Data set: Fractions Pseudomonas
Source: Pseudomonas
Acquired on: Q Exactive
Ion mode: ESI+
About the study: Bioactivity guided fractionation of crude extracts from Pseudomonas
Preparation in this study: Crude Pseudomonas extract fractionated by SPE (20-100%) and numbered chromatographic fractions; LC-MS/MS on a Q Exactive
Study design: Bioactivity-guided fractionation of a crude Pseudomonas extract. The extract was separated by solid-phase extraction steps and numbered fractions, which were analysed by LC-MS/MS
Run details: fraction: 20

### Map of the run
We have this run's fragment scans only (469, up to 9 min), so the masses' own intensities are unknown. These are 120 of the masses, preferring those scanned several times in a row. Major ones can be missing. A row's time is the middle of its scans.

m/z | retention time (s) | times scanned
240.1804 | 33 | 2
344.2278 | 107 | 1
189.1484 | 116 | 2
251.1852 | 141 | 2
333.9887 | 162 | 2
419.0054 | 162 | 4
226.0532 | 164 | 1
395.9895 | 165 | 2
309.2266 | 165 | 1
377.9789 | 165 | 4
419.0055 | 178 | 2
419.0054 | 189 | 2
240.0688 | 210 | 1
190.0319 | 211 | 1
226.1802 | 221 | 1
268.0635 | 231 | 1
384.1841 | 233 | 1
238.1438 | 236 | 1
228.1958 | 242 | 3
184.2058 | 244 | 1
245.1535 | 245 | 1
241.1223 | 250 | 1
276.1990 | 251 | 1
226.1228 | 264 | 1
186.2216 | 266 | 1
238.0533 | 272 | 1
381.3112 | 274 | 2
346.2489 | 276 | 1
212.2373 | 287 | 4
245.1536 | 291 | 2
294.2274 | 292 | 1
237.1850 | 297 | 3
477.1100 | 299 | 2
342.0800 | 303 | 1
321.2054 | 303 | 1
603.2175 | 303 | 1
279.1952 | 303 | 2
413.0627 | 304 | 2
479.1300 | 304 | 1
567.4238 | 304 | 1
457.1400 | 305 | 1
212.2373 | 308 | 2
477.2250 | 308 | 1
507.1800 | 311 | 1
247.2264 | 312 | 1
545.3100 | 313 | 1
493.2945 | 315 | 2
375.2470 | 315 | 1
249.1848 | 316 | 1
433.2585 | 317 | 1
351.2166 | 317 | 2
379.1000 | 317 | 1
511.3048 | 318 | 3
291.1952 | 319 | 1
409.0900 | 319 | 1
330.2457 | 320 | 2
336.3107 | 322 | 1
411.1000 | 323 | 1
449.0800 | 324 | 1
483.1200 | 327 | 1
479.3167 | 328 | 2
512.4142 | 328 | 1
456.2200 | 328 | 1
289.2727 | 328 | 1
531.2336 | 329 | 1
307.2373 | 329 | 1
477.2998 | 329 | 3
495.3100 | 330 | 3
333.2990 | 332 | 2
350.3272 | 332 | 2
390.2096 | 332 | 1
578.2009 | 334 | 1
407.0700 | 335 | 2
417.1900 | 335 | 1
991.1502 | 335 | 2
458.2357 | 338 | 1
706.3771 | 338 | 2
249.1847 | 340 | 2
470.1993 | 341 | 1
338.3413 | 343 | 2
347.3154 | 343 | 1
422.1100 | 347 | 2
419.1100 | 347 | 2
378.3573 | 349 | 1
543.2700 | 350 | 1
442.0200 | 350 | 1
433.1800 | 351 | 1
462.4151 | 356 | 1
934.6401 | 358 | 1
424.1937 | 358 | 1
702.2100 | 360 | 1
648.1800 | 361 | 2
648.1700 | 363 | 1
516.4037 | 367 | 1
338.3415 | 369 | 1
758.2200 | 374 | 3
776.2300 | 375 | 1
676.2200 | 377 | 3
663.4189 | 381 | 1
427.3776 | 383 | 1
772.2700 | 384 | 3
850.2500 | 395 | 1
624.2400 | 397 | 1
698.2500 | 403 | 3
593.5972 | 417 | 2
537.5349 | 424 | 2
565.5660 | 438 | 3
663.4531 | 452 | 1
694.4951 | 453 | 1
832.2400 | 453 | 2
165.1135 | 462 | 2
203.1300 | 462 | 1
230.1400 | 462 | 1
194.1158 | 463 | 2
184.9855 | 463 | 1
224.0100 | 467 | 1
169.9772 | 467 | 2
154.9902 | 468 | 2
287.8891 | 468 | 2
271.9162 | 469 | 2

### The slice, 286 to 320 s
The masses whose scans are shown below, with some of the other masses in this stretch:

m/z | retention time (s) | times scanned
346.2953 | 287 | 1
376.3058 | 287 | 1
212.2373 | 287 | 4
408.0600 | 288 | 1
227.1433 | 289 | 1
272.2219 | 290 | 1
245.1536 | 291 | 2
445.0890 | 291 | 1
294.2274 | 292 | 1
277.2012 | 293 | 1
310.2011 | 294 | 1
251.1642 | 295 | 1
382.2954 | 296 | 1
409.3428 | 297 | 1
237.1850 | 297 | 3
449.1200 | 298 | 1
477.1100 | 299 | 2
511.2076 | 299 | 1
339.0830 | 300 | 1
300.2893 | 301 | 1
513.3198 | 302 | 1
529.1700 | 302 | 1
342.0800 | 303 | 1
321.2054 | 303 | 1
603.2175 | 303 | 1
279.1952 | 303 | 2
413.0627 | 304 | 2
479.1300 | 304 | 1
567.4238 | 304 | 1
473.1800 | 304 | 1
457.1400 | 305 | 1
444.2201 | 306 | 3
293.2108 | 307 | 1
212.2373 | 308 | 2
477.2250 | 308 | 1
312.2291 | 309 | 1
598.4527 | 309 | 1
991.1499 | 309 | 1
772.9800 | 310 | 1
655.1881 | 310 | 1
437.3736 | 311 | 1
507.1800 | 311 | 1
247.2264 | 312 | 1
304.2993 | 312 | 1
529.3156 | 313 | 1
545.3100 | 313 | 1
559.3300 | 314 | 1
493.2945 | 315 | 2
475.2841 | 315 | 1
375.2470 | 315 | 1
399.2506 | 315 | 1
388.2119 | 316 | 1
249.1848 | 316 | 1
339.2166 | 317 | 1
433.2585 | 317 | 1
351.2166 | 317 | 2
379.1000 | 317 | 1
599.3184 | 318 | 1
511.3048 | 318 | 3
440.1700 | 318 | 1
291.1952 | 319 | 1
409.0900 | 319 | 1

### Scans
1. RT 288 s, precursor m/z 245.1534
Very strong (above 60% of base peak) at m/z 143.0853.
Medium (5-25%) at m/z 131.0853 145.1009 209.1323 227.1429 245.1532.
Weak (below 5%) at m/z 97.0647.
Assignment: The ion is C16H21O2+.
Fragment ions: 131.0853 = C10H11+ (loss of C6H10O2); 143.0853 = C11H11+ (loss of C5H10O2); 145.1009 = C11H13+ (loss of C5H8O2); 209.1323 = C16H17+ (loss of 2 H2O); 227.1429 = C16H19O+ (loss of H2O); 245.1532 = precursor

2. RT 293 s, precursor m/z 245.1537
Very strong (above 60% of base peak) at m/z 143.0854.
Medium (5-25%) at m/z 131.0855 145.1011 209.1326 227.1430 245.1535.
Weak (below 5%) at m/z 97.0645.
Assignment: The ion is C16H21O2+.
Fragment ions: 131.0855 = C10H11+ (loss of C6H10O2); 143.0854 = C11H11+ (loss of C5H10O2); 145.1011 = C11H13+ (loss of C5H8O2); 209.1326 = C16H17+ (loss of 2 H2O); 227.1430 = C16H19O+ (loss of H2O); 245.1535 = precursor

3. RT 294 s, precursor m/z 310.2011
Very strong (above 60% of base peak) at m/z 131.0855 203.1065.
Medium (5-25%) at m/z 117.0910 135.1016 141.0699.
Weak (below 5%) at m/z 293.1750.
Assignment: Ion C17H28NO4+, likely [M+NH4]+ of C17H24O4; structure open.
Fragment ions: 117.0910 = C6H13O2+ (loss of C11H15NO2); 131.0855 = C10H11+ (loss of C7H17NO4); 135.1016 = C6H15O3+ (loss of C11H13NO); 141.0699 = C11H9+; 293.1750 = C17H25O4+ (loss of NH3)

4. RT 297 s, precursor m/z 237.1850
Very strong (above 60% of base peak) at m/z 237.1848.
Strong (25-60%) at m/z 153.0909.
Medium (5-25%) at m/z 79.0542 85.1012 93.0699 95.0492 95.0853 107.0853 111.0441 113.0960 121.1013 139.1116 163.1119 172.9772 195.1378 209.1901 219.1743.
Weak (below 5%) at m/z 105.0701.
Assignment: The ion is C15H25O2+.
Fragment ions: 79.0542 = C6H7+ (loss of C9H18O2); 85.1012 = C6H13+ (loss of C9H12O2); 93.0699 = C7H9+ (loss of C8H16O2); 95.0492 = C6H7O+ (loss of C9H18O); 95.0853 = C7H11+ (loss of C8H14O2); 105.0701 = C8H9+ (loss of C7H16O2); 107.0853 = C8H11+ (loss of C7H14O2); 111.0441 = C6H7O2+ (loss of C9H18); 113.0960 = C7H13O+ (loss of C8H12O); 121.1013 = C9H13+ (loss of C6H12O2); 139.1116 = C9H15O+ (loss of C6H10O); 153.0909 = C9H13O2+ (loss of C6H12); 163.1119 = C11H15O+ (loss of C4H10O); 195.1378 = C12H19O2+ (loss of C3H6); 209.1901 = C14H25O+ (loss of CO); 219.1743 = C15H23O+ (loss of H2O); 237.1848 = precursor

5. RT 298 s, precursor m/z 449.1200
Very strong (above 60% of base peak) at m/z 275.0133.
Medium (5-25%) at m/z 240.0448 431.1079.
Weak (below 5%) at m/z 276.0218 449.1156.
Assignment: Neutral losses: H2O to 431.1079. Ranked ion formulas (unconfirmed): C20H21N2O10+, score 0.65; C21H25N2O5S2+, score 0.19. Top candidate: [M+H]+ of C20H20N2O10. Assuming C20H21N2O10+: fragment formulas: 431.1079 C20H19N2O9+, 275.0133 C8H7N2O9+.

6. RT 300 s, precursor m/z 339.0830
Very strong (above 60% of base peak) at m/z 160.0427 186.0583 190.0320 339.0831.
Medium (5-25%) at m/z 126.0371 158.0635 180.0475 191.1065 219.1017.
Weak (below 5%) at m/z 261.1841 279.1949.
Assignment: [M+H]+ of C15H18N2O3S2. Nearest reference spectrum Pyochelin Methyl Ester, COC(=O)C1CSC(C2CSC(c3ccccc3O)=N2)N1C; the fit is partial, so an isomer is as likely. Belongs to Carboxylic acids and derivatives.
Fragment ions: 126.0371 = C6H8NS+; 158.0635 = C7H12NOS+ (loss of C8H7NO2S); 160.0427 = C6H10NO2S+ (loss of C9H9NOS); 180.0475 = C9H10NOS+ (loss of C6H9NO2S); 186.0583 = C8H12NO2S+ (loss of C7H7NOS); 190.0320 = C10H8NOS+ (loss of C5H11NO2S); 339.0831 = precursor

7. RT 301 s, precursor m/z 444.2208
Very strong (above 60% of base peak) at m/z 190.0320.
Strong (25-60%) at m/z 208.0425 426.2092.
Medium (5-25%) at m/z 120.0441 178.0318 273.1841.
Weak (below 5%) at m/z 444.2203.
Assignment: Ion C25H34NO4S+, likely [M+H]+ of C25H33NO4S; structure open.
Fragment ions: 120.0441 = C7H6NO+; 178.0318 = C9H8NOS+; 190.0320 = C10H8NOS+; 208.0425 = C10H10NO2S+; 273.1841 = C18H25O2+ (loss of C7H9NO2S); 426.2092 = C25H32NO3S+ (loss of H2O); 444.2203 = precursor

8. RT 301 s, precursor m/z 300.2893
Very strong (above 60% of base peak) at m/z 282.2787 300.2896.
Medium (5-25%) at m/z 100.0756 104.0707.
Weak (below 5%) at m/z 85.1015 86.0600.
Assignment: Tentatively the lipid SPB 18:1;O2 (C18H37NO2, [M+H]+).
Fragment ions: 100.0756 = C5H10NO+; 104.0707 = C4H10NO2+ (loss of C14H28); 282.2787 = C18H36NO+ (loss of H2O); 300.2896 = precursor

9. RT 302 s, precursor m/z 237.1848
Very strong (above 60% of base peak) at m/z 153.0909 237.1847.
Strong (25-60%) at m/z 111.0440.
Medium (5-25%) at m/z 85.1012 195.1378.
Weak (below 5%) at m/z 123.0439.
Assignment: Neutral formula C15H24O2 ([M+H]+); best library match 2-n-hexyl-5-n-propylresorcinol, SMILES CCCCCCc1c(O)cc(CCC)cc1O. (Benzenoids > Benzene and substituted derivatives).
Fragment ions: 85.1012 = C6H13+ (loss of C9H12O2); 111.0440 = C6H7O2+ (loss of C9H18); 123.0439 = C7H7O2+ (loss of C8H18); 153.0909 = C9H13O2+ (loss of C6H12); 195.1378 = C12H19O2+ (loss of C3H6); 237.1847 = precursor

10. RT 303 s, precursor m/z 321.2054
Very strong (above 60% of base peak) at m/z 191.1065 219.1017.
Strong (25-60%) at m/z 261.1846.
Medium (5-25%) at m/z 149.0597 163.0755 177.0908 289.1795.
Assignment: The ion is C19H29O4+.
Fragment ions: 149.0597 = C9H9O2+ (loss of C10H20O2); 163.0755 = C10H11O2+ (loss of C9H18O2); 177.0908 = C11H13O2+ (loss of C8H16O2); 191.1065 = C12H15O2+ (loss of C7H14O2); 219.1017 = C13H15O3+ (loss of C6H14O); 261.1846 = C17H25O2+ (loss of C2H4O2); 289.1795 = C18H25O3+ (loss of CH4O)

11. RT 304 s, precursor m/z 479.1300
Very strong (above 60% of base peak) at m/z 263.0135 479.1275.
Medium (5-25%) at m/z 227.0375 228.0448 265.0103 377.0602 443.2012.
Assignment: Ranked ion formulas (unconfirmed): C21H23N2O11+, score 0.67. Top candidate: [M+H]+ of C21H22N2O11.

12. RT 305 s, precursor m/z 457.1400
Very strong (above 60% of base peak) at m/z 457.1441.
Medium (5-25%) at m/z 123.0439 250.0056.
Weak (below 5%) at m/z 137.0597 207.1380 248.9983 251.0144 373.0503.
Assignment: Ranked ion formulas (unconfirmed): C21H26N2NaO6S+, score 0.09.

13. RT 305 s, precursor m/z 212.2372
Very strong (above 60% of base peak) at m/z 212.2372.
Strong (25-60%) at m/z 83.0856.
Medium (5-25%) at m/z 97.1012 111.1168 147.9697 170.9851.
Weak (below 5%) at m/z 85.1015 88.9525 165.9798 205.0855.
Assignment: The ion is C14H30N+.
Fragment ions: 83.0856 = C6H11+ (loss of C8H19N); 97.1012 = C7H13+ (loss of C7H17N); 111.1168 = C8H15+ (loss of C6H15N); 212.2372 = precursor

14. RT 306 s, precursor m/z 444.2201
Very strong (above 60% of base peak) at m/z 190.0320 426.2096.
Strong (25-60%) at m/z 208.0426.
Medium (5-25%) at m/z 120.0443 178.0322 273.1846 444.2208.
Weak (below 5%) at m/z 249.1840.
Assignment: Ion C25H34NO4S+, likely [M+H]+ of C25H33NO4S; structure open.
Fragment ions: 120.0443 = C7H6NO+; 178.0322 = C9H8NOS+; 190.0320 = C10H8NOS+; 208.0426 = C10H10NO2S+; 273.1846 = C18H25O2+ (loss of C7H9NO2S); 426.2096 = C25H32NO3S+ (loss of H2O); 444.2208 = precursor

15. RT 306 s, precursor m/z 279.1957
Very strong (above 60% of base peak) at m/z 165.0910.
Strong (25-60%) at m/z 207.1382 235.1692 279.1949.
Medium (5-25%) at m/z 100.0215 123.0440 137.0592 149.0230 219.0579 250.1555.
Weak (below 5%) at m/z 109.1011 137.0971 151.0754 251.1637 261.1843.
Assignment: The ion is C17H27O3+.
Fragment ions: 123.0440 = C7H7O2+ (loss of C10H20O); 137.0592 = C8H9O2+ (loss of C9H18O); 165.0910 = C10H13O2+ (loss of C7H14O); 207.1382 = C13H19O2+ (loss of C4H8O); 235.1692 = C15H23O2+ (loss of C2H4O); 279.1949 = precursor

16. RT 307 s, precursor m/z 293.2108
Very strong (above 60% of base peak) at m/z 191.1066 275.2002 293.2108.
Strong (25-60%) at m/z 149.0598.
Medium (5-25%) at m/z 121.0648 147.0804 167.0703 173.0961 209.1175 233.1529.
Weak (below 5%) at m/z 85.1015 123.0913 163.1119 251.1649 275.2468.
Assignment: The ion is C18H29O3+.
Fragment ions: 121.0648 = C8H9O+ (loss of C10H20O2); 147.0804 = C10H11O+ (loss of C8H18O2); 149.0598 = C9H9O2+ (loss of C9H20O); 167.0703 = C9H11O3+ (loss of C9H18); 191.1066 = C12H15O2+ (loss of C6H14O); 209.1175 = C12H17O3+ (loss of C6H12); 233.1529 = C15H21O2+ (loss of C3H8O); 275.2002 = C18H27O2+ (loss of H2O); 293.2108 = precursor

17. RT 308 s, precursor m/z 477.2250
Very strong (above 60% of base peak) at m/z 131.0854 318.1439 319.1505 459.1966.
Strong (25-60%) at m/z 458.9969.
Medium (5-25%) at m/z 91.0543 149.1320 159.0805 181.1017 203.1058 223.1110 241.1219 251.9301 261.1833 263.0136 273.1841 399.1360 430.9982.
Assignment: Low-mass fragments fit 149.1320 C11H17+, 131.0854 C10H11+, 91.0543 C7H7+.

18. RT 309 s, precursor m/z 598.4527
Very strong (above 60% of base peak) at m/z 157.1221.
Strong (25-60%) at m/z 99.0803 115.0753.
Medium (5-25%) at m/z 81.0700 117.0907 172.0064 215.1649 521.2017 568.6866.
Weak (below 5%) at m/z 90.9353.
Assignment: Ion C30H64NO10+, likely [M+NH4]+ of C30H60O10; structure open. Class: Organooxygen compounds.
Structure candidates for C30H60O10 [M+NH4]+, most likely first: 0.16 C=CCOCC(C)OCC(C)OCC(C)OCC(C)OCC(C)OCC(C)OCC(C)OCC(C)OCC(C)O (in silico); 0.04 C=CCOC(C)COC(C)COC(C)COC(C)COC(C)COC(C)COC(C)COC(C)COC(C)CO (in silico); 0.03 1,5,9,13,17,21,25,29,33,37-decaoxacyclotetracontane, C1COCCCOCCCOCCCOCCCOCCCOCCCOCCCOCCCOCCCOC1; 0.77 something else
Fragment ions: 81.0700 = C6H9+; 99.0803 = C6H11O+; 115.0753 = C6H11O2+; 117.0907 = C6H13O2+; 157.1221 = C9H17O2+; 215.1649 = C12H23O3+

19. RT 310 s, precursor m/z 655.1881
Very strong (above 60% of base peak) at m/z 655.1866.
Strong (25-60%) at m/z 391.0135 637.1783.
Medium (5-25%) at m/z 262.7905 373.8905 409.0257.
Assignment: Tentative composition C29H35O17+.
Fragment ions: 391.0135 = C13H11O14+; 409.0257 = C13H13O15+; 637.1783 = C29H33O16+ (loss of H2O); 655.1866 = precursor

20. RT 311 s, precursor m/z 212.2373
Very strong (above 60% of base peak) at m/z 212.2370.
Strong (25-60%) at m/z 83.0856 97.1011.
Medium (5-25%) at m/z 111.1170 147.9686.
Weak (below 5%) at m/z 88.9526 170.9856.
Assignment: The ion is C14H30N+.
Fragment ions: 83.0856 = C6H11+ (loss of C8H19N); 97.1011 = C7H13+ (loss of C7H17N); 111.1170 = C8H15+ (loss of C6H15N); 212.2370 = precursor

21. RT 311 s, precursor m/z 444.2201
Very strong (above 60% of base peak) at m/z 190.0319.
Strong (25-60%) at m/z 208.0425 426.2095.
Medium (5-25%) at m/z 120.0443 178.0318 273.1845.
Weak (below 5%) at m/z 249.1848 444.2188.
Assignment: Ion C25H34NO4S+, likely [M+H]+ of C25H33NO4S; structure open.
Fragment ions: 120.0443 = C7H6NO+; 178.0318 = C9H8NOS+; 190.0319 = C10H8NOS+; 208.0425 = C10H10NO2S+; 273.1845 = C18H25O2+ (loss of C7H9NO2S); 426.2095 = C25H32NO3S+ (loss of H2O); 444.2188 = precursor

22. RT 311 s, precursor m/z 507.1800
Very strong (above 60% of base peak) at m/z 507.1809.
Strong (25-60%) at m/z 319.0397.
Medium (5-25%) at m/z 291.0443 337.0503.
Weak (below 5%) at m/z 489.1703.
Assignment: Ranked ion formulas (unconfirmed): C32H27O6+, score 0.75; C20H31N2O13+, score 0.19.

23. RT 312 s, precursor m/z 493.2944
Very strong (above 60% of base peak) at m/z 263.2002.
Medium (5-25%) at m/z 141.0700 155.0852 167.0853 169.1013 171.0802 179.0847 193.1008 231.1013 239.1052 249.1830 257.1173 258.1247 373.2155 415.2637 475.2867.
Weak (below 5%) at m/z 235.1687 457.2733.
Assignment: Tentative composition C31H41O5+.
Fragment ions: 141.0700 = C11H9+; 155.0852 = C12H11+; 167.0853 = C13H11+; 169.1013 = C13H13+; 171.0802 = C12H11O+; 179.0847 = C14H11+; 193.1008 = C15H13+; 231.1013 = C14H15O3+; 235.1687 = C15H23O2+; 239.1052 = C16H15O2+; 257.1173 = C16H17O3+; 258.1247 = C16H18O3+•; 263.2002 = C17H27O2+; 373.2155 = C26H29O2+ (loss of C5H12O3); 415.2637 = C29H35O2+ (loss of C2H6O3); 457.2733 = C31H37O3+ (loss of 2 H2O)

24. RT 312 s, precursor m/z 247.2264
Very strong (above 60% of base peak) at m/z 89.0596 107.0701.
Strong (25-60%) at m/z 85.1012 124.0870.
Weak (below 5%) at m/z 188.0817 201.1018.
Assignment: Ion C14H31O3+, likely [M+H]+ of C14H30O3; structure open. Class: Organooxygen compounds.
Structure candidates for C14H30O3 [M+H]+, most likely first: 0.58 2-(2-decoxyethoxy)ethanol, CCCCCCCCCCOCCOCCO; 0.05 2-[2-(8-methylnonoxy)ethoxy]ethanol, CC(C)CCCCCCCOCCOCCO; 0.37 something else
Fragment ions: 85.1012 = C6H13+ (loss of C8H18O3); 107.0701 = C4H11O3+ (loss of C10H20)

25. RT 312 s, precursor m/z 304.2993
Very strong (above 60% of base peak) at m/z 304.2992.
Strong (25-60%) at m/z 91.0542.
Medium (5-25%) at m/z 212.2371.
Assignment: [M]+ of C21H38N: Benzododecinium, CCCCCCCCCCCC[N+](C)(C)Cc1ccccc1, or an isomer much like it. Class: Benzene and substituted derivatives.
Fragment ions: 91.0542 = C7H7+; 212.2371 = C14H30N+ (loss of C7H8); 304.2992 = precursor

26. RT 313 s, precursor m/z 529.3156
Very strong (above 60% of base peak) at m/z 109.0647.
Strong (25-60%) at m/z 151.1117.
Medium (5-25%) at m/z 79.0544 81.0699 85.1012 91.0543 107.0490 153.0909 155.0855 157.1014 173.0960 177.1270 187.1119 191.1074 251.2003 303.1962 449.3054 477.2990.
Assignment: Tentative composition C31H45O7+.
Fragment ions: 79.0544 = C6H7+; 81.0699 = C6H9+; 85.1012 = C6H13+; 91.0543 = C7H7+; 107.0490 = C7H7O+; 109.0647 = C7H9O+; 151.1117 = C10H15O+; 153.0909 = C9H13O2+; 155.0855 = C12H11+; 157.1014 = C12H13+; 173.0960 = C12H13O+; 177.1270 = C12H17O+; 187.1119 = C13H15O+; 191.1074 = C12H15O2+; 251.2003 = C16H27O2+; 303.1962 = C19H27O3+; 449.3054 = C30H41O3+ (loss of CH4O4)

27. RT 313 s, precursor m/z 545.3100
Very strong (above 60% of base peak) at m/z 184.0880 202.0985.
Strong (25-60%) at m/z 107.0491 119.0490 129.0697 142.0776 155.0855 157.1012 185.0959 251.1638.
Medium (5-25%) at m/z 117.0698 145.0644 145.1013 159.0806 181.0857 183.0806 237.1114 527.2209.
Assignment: Ranked ion formulas (unconfirmed): C31H45O8+, score 0.69. Assuming C31H45O8+: fragments: 251.1638 C15H23O3+, 237.1114 C13H17O4+, 185.0959 C13H13O+, 183.0806 C13H11O+, 181.0857 C10H13O3+, 159.0806 C11H11O+, 157.1012 C12H13+, 155.0855 C12H11+, 145.1013 C11H13+, 145.0644 C10H9O+, 129.0697 C10H9+, 119.0490 C8H7O+, 117.0698 C9H9+, 107.0491 C7H7O+.

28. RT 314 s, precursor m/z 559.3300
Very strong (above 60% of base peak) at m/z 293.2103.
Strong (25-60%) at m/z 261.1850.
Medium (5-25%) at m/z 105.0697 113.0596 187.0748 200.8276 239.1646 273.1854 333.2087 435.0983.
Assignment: Ranked ion formulas (unconfirmed): C29H51O8S+, score 0.73. Top candidate: [M+H]+ of C29H50O8S. Assuming C29H51O8S+: fragments: 333.2087 C17H33O4S+, 293.2103 C18H29O3+, 273.1854 C18H25O2+, 261.1850 C17H25O2+, 239.1646 C14H23O3+, 187.0748 C12H11O2+, 113.0596 C6H9O2+, 105.0697 C8H9+.

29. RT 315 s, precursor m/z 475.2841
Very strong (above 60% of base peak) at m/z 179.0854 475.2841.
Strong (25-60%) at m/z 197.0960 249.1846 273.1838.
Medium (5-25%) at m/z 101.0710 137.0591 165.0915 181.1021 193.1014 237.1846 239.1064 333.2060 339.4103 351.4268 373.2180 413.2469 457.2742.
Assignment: Tentative composition C31H39O4+. Another ion of the same compound would help confirm this.
Fragment ions: 137.0591 = C8H9O2+; 165.0915 = C10H13O2+; 179.0854 = C14H11+; 193.1014 = C15H13+; 197.0960 = C14H13O+; 237.1846 = C15H25O2+; 239.1064 = C16H15O2+; 249.1846 = C16H25O2+; 273.1838 = C18H25O2+; 333.2060 = C20H29O4+ (loss of C11H10); 413.2469 = C29H33O2+ (loss of C2H6O2); 457.2742 = C31H37O3+ (loss of H2O); 475.2841 = precursor

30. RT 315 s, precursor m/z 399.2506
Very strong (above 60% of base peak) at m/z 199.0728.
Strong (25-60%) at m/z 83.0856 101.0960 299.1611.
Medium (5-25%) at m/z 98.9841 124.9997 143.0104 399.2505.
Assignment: Tri(butoxyethyl)phosphate, C18H39O7P, [M+H]+, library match (level 2). SMILES CCCCOCCOP(=O)(OCCOCCCC)OCCOCCCC. (Organic phosphoric acids and derivatives).
Fragment ions: 83.0856 = C6H11+; 98.9841 = H4O4P+; 101.0960 = C6H13O+; 124.9997 = C2H6O4P+; 143.0104 = C2H8O5P+; 199.0728 = C6H16O5P+; 299.1611 = C12H28O6P+ (loss of C6H12O); 399.2505 = precursor

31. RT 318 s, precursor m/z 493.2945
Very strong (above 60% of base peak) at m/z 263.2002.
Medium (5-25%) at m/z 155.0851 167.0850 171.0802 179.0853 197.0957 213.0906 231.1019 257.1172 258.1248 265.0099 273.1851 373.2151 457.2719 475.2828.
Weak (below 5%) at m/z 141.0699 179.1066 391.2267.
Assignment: Tentative composition C31H41O5+.
Fragment ions: 141.0699 = C11H9+; 155.0851 = C12H11+; 167.0850 = C13H11+; 171.0802 = C12H11O+; 179.0853 = C14H11+; 179.1066 = C11H15O2+; 197.0957 = C14H13O+; 213.0906 = C14H13O2+; 231.1019 = C14H15O3+; 257.1172 = C16H17O3+; 258.1248 = C16H18O3+•; 263.2002 = C17H27O2+; 273.1851 = C18H25O2+; 373.2151 = C26H29O2+ (loss of C5H12O3); 391.2267 = C26H31O3+ (loss of C5H10O2); 457.2719 = C31H37O3+ (loss of 2 H2O); 475.2828 = C31H39O4+ (loss of H2O)

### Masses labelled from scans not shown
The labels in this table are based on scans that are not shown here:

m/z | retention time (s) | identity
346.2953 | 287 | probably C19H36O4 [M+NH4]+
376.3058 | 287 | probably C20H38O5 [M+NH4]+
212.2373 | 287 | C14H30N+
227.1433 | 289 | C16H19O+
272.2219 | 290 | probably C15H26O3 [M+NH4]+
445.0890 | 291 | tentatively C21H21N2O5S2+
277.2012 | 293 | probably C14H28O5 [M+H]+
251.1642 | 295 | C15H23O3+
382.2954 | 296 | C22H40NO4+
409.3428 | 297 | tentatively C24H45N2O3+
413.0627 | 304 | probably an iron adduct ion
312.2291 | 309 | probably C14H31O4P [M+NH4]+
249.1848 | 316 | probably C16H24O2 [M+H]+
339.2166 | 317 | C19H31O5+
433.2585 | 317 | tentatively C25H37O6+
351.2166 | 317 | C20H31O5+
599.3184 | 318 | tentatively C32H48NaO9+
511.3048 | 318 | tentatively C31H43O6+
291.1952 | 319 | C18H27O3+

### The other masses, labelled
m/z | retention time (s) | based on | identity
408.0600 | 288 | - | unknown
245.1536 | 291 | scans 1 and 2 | C16H21O2+
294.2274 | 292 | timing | probably [M+NH4]+ of the molecule that gives 277.2012 (C14H28O5)
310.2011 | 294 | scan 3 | probably C17H24O4 [M+NH4]+
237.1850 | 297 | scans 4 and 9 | putatively 2-n-hexyl-5-n-propylresorcinol, C15H24O2 [M+H]+
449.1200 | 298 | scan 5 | unknown
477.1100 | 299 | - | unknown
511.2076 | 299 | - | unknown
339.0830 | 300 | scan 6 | tentatively Pyochelin Methyl Ester or an isomer, C15H18N2O3S2 [M+H]+
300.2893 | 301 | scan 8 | tentatively SPB 18:1;O2, C18H37NO2 [M+H]+
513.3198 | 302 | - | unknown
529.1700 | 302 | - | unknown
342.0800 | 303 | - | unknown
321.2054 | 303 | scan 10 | C19H29O4+
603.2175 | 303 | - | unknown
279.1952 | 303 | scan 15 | C17H27O3+
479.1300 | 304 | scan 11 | unknown
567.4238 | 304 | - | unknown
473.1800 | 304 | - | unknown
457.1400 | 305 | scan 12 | unknown
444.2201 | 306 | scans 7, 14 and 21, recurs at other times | probably C25H33NO4S [M+H]+ (perhaps background, or a peak's tail)
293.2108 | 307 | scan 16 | C18H29O3+
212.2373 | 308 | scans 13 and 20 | C14H30N+
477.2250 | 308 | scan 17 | unknown
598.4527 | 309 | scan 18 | probably C30H60O10 [M+NH4]+
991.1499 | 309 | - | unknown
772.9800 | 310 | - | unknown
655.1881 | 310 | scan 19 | tentatively C29H35O17+
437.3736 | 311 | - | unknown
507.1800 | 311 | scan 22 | unknown
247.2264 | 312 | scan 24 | probably C14H30O3 [M+H]+
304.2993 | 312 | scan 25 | Benzododecinium or an isomer, C21H38N [M]+, usually a lab contaminant
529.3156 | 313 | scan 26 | tentatively C31H45O7+
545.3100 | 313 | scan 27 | unknown
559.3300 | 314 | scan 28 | unknown
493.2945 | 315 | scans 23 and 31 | tentatively C31H41O5+
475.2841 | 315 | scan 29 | tentatively C31H39O4+
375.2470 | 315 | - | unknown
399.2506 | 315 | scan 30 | putatively Tri(butoxyethyl)phosphate, C18H39O7P [M+H]+, usually a lab contaminant
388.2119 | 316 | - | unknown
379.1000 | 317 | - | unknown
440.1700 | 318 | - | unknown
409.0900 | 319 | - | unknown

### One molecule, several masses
- At 293 s, 2 masses probably come from one molecule, C14H28O5: 277.2012 [M+H]+ and 294.2274 [M+NH4]+.